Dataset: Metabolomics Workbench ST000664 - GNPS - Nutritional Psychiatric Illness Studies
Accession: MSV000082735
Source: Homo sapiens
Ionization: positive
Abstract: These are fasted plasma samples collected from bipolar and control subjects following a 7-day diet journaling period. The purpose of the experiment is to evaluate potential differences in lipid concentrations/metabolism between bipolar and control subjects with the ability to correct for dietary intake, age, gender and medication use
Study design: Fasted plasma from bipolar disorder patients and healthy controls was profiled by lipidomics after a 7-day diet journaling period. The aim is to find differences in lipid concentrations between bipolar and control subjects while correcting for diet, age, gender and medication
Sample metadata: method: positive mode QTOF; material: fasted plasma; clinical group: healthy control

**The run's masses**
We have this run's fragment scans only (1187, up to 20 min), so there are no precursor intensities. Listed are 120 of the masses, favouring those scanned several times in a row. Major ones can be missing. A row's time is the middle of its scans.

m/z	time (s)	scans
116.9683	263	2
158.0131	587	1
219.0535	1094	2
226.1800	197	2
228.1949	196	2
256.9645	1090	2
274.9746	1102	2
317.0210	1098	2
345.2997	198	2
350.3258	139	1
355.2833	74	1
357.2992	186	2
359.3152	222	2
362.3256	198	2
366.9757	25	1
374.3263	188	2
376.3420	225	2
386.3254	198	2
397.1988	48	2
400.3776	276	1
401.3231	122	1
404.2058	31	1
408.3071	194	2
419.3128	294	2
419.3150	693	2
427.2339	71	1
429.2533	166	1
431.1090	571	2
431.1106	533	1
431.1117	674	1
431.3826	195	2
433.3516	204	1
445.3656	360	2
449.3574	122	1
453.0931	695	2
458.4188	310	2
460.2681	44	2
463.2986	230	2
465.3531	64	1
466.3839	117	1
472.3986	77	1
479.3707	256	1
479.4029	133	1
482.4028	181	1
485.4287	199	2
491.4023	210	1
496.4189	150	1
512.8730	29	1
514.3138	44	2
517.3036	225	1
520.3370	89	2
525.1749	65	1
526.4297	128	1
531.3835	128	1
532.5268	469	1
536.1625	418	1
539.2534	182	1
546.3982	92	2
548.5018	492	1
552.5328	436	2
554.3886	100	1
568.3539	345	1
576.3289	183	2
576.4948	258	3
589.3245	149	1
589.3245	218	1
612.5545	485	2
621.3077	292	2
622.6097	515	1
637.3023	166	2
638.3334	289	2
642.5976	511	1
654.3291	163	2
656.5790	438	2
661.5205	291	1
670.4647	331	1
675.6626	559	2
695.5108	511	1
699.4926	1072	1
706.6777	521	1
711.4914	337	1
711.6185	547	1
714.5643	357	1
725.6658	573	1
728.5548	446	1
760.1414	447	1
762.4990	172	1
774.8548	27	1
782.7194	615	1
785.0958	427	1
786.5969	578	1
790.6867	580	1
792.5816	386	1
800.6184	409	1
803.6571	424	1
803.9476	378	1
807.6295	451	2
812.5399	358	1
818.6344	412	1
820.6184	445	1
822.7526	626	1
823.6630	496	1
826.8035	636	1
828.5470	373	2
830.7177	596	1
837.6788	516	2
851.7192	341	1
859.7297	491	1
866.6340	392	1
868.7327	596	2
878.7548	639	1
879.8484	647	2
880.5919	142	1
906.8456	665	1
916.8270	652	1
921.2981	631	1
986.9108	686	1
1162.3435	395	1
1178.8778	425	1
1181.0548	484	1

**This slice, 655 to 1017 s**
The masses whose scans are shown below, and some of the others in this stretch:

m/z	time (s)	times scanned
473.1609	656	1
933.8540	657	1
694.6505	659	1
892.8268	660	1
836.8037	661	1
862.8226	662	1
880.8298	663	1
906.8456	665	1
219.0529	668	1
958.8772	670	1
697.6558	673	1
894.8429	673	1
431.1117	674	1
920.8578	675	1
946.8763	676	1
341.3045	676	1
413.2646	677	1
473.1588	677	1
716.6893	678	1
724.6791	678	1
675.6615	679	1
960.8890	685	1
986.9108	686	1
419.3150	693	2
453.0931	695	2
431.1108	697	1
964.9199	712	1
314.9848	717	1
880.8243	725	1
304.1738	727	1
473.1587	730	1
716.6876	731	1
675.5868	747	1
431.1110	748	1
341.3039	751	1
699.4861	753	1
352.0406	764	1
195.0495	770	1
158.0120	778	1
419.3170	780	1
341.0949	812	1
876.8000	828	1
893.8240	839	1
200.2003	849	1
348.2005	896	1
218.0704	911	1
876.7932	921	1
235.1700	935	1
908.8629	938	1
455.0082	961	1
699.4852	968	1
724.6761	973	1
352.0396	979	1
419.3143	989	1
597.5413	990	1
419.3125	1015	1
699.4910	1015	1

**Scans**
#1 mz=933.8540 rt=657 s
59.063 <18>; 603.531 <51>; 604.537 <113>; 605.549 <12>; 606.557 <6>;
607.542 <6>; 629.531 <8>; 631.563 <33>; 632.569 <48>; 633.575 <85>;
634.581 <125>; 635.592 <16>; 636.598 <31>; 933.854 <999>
Tentative composition C58H113N2O6+. Another ion of the same compound would help confirm this. (p = 0.83).
Fragment ions:
603.531 = C34H71N2O6+
607.542 = C37H71N2O4+
633.575 = C36H77N2O6+
634.581 = C40H76NO4+
636.598 = C40H78NO4+
933.854 = precursor

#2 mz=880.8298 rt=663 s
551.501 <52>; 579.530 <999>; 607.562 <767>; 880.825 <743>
[M+NH4]+ of TG 52:0, C55H106O6 (rule-based lipid annotation).
Fragment ions:
551.501 = C35H67O4+
880.825 = precursor

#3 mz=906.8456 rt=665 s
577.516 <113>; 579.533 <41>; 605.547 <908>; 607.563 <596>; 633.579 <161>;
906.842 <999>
Lipid: TG 54:1 (C57H108O6, [M+NH4]+).
Fragment ions:
577.516 = C37H69O4+
579.533 = C37H71O4+
605.547 = C39H73O4+
607.563 = C39H75O4+
633.579 = C41H77O4+
906.842 = precursor

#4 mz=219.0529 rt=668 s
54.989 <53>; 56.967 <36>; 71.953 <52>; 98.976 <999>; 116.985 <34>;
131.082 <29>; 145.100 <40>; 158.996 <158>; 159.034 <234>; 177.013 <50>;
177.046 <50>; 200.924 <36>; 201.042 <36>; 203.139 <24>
Likely metal adduct ion. (p = 0.60)

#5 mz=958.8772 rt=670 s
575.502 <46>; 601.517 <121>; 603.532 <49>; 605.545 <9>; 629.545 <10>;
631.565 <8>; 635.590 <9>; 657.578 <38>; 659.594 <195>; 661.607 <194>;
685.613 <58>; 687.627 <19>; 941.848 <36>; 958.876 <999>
triacylglycerol; TG 58:3; C61H112O6; [M+NH4]+.
Fragment ions:
575.502 = C37H67O4+
601.517 = C39H69O4+
603.532 = C39H71O4+
631.565 = C41H75O4+
657.578 = C43H77O4+
659.594 = C43H79O4+
685.613 = C45H81O4+
687.627 = C45H83O4+
941.848 = C61H113O6+ loss of NH3
958.876 = precursor

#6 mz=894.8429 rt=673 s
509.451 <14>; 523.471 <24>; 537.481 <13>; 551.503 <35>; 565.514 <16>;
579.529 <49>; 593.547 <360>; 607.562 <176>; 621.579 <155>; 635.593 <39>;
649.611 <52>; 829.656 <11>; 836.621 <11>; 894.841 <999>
[M+NH4]+ of TG 53:0, C56H108O6 (rule-based lipid annotation).
Fragment ions:
523.471 = C33H63O4+
551.503 = C35H67O4+
593.547 = C38H73O4+
621.579 = C40H77O4+
649.611 = C42H81O4+
894.841 = precursor

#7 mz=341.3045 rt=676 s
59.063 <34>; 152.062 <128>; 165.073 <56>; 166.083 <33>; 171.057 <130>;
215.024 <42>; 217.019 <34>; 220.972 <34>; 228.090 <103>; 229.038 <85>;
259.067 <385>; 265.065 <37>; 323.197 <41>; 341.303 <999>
No annotation.

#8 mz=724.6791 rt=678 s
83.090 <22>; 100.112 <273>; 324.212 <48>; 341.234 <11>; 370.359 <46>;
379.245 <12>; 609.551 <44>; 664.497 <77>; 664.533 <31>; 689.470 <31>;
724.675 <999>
Ranked ion formulas (unconfirmed): C45H90NO5+, score 0.48. Fragments with one fitting formula: 100.112 C6H14N+.

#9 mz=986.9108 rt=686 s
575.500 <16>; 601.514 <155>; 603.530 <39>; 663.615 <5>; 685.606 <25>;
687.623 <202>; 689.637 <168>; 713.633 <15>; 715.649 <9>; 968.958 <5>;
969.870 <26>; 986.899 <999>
Ion formula C63H120NO6+; adduct and structure open. A better scan would help confirm this.

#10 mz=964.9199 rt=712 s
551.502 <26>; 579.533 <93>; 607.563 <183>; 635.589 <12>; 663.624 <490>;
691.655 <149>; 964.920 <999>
[M+NH4]+ of TG 58:0, C61H118O6 (rule-based lipid annotation).
Fragment ions:
551.502 = C35H67O4+
579.533 = C37H71O4+
607.563 = C39H75O4+
964.920 = precursor

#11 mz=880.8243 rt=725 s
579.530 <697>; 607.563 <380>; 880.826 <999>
Lipid: TG 52:0 (C55H106O6, [M+NH4]+).
Fragment ions:
607.563 = C39H75O4+
880.826 = precursor

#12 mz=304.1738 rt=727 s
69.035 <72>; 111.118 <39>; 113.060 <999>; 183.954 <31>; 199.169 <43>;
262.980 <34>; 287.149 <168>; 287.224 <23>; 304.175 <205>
Ion formula C14H26NO6+; adduct and structure open. (p = 1.00). Likely class: Carboxylic acids and derivatives.
Fragment ions:
69.035 = C4H5O+
113.060 = C6H9O2+
199.169 = C12H23O2+
287.149 = C14H23O6+ loss of NH3
304.175 = precursor

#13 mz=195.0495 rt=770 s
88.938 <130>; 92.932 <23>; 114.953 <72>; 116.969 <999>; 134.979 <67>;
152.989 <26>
Likely inorganic or metal-containing ion. (p = 0.80)

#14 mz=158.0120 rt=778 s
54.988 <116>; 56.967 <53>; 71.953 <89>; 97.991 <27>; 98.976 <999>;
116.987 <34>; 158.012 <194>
Likely inorganic or metal-containing ion. (p = 0.80)

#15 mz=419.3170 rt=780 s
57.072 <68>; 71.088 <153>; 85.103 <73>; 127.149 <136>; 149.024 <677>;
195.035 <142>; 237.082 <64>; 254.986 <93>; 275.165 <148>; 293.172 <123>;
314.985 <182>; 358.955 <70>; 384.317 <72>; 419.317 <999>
Tentative composition C26H43O4+.

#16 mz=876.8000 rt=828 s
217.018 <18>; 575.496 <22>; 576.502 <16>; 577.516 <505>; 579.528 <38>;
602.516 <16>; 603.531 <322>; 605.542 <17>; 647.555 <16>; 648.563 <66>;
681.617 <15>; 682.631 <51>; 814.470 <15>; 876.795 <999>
Level 3: TG 52:2 | C55H102O6 | [M+NH4]+.
Fragment ions:
577.516 = C37H69O4+
603.531 = C39H71O4+
682.631 = C42H84NO5+
876.795 = precursor

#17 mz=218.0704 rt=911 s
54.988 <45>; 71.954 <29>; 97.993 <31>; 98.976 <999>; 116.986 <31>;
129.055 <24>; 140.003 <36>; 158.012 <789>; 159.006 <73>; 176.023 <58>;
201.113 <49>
Probably not a sample metabolite as such: calcium adduct ion, CaC7H16NO4+. (p = 0.62)

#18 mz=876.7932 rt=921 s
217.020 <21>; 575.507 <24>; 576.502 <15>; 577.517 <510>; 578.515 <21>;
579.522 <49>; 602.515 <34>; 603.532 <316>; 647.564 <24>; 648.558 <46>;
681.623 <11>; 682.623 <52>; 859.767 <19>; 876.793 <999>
Level 3: TG 52:2 | C55H102O6 | [M+NH4]+.
Fragment ions:
575.507 = C37H67O4+
577.517 = C37H69O4+
578.515 = C36H68NO4+
603.532 = C39H71O4+
647.564 = C41H75O5+
648.558 = C40H74NO5+

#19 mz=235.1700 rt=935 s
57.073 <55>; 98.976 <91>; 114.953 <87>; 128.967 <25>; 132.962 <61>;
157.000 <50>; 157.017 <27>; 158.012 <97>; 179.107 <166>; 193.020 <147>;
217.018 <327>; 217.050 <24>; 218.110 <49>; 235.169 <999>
Likely formula C15H22O2 ([M+H]+, ion C15H23O2+).

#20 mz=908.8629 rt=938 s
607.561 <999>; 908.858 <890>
Lipid: TG 54:0 (C57H110O6, [M+NH4]+).

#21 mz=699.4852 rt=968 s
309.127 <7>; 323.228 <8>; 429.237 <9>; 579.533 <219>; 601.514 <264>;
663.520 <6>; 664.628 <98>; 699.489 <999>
Tentative composition C37H73NaO8P+. A better scan would help confirm this. (p = 0.56).
Fragment ions:
579.533 = C35H72NaO4+
601.514 = C37H70NaO4+ loss of H3PO4
699.489 = precursor

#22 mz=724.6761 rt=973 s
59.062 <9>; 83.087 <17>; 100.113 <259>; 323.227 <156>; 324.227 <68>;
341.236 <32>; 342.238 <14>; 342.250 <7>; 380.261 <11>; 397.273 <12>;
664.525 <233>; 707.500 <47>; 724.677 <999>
Fragments with one fitting formula: 100.113 C6H14N+, 83.087 C6H11+.

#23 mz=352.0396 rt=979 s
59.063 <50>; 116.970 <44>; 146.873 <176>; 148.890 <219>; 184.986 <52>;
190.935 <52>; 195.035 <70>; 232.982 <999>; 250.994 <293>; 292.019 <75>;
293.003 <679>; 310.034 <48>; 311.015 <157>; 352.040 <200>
Ranked ion formulas (unconfirmed): C14H14N3O4S2+, score 0.15.

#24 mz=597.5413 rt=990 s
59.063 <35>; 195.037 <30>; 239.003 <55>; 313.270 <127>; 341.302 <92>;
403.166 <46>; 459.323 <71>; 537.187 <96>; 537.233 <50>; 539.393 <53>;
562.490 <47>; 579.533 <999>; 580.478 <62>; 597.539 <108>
Tentative composition C37H73O5+.
Fragment ions:
579.533 = C37H71O4+ loss of H2O

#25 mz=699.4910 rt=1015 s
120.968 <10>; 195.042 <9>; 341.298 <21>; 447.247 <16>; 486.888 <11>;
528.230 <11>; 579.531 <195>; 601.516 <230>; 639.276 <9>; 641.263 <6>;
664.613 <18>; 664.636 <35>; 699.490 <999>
Likely formula C37H73O8P ([M+Na]+, ion C37H73NaO8P+). (p = 0.97). Likely class: Glycerophospholipids.
Fragment ions:
120.968 = C2H2O4P+
447.247 = C20H41NaO7P+
579.531 = C35H72NaO4+
601.516 = C37H70NaO4+ loss of H3PO4
699.490 = precursor

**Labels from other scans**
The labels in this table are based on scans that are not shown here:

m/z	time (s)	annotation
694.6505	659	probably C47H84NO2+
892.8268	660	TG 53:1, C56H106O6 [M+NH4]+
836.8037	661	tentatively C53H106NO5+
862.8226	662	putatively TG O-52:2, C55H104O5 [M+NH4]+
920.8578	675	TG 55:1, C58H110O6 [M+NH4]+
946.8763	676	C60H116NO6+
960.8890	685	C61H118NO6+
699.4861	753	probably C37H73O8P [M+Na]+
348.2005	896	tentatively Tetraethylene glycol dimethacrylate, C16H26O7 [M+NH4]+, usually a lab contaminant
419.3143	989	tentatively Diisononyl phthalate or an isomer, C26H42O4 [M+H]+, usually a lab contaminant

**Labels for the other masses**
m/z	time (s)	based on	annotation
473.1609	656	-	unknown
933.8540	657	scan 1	tentatively C58H113N2O6+
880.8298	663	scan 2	TG 52:0, C55H106O6 [M+NH4]+
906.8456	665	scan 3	TG 54:1, C57H108O6 [M+NH4]+
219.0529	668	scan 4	probably a metal adduct ion
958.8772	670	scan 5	TG 58:3, C61H112O6 [M+NH4]+
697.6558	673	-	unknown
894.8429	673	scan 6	TG 53:0, C56H108O6 [M+NH4]+
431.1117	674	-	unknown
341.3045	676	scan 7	unknown
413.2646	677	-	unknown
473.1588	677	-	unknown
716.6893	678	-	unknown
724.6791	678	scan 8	unknown
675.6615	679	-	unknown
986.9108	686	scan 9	probably C63H120NO6+
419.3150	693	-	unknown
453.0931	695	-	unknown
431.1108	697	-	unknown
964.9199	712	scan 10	TG 58:0, C61H118O6 [M+NH4]+
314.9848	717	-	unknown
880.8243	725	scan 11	TG 52:0, C55H106O6 [M+NH4]+
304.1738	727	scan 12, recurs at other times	C14H26NO6+ (perhaps background, or a peak's tail)
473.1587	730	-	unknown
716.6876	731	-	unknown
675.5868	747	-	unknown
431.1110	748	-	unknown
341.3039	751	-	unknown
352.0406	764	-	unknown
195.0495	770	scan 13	probably an inorganic or metal-containing ion
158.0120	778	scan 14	probably an inorganic or metal-containing ion
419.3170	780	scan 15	tentatively C26H43O4+
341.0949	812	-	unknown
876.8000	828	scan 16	TG 52:2, C55H102O6 [M+NH4]+
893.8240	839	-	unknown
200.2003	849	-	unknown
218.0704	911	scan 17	probably a calcium adduct ion
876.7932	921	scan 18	TG 52:2, C55H102O6 [M+NH4]+
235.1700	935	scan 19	probably C15H22O2 [M+H]+
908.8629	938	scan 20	TG 54:0, C57H110O6 [M+NH4]+
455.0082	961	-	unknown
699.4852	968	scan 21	tentatively C37H73NaO8P+
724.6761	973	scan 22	unknown
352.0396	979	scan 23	unknown
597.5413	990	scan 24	tentatively C37H73O5+
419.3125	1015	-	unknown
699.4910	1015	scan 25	probably C37H73O8P [M+Na]+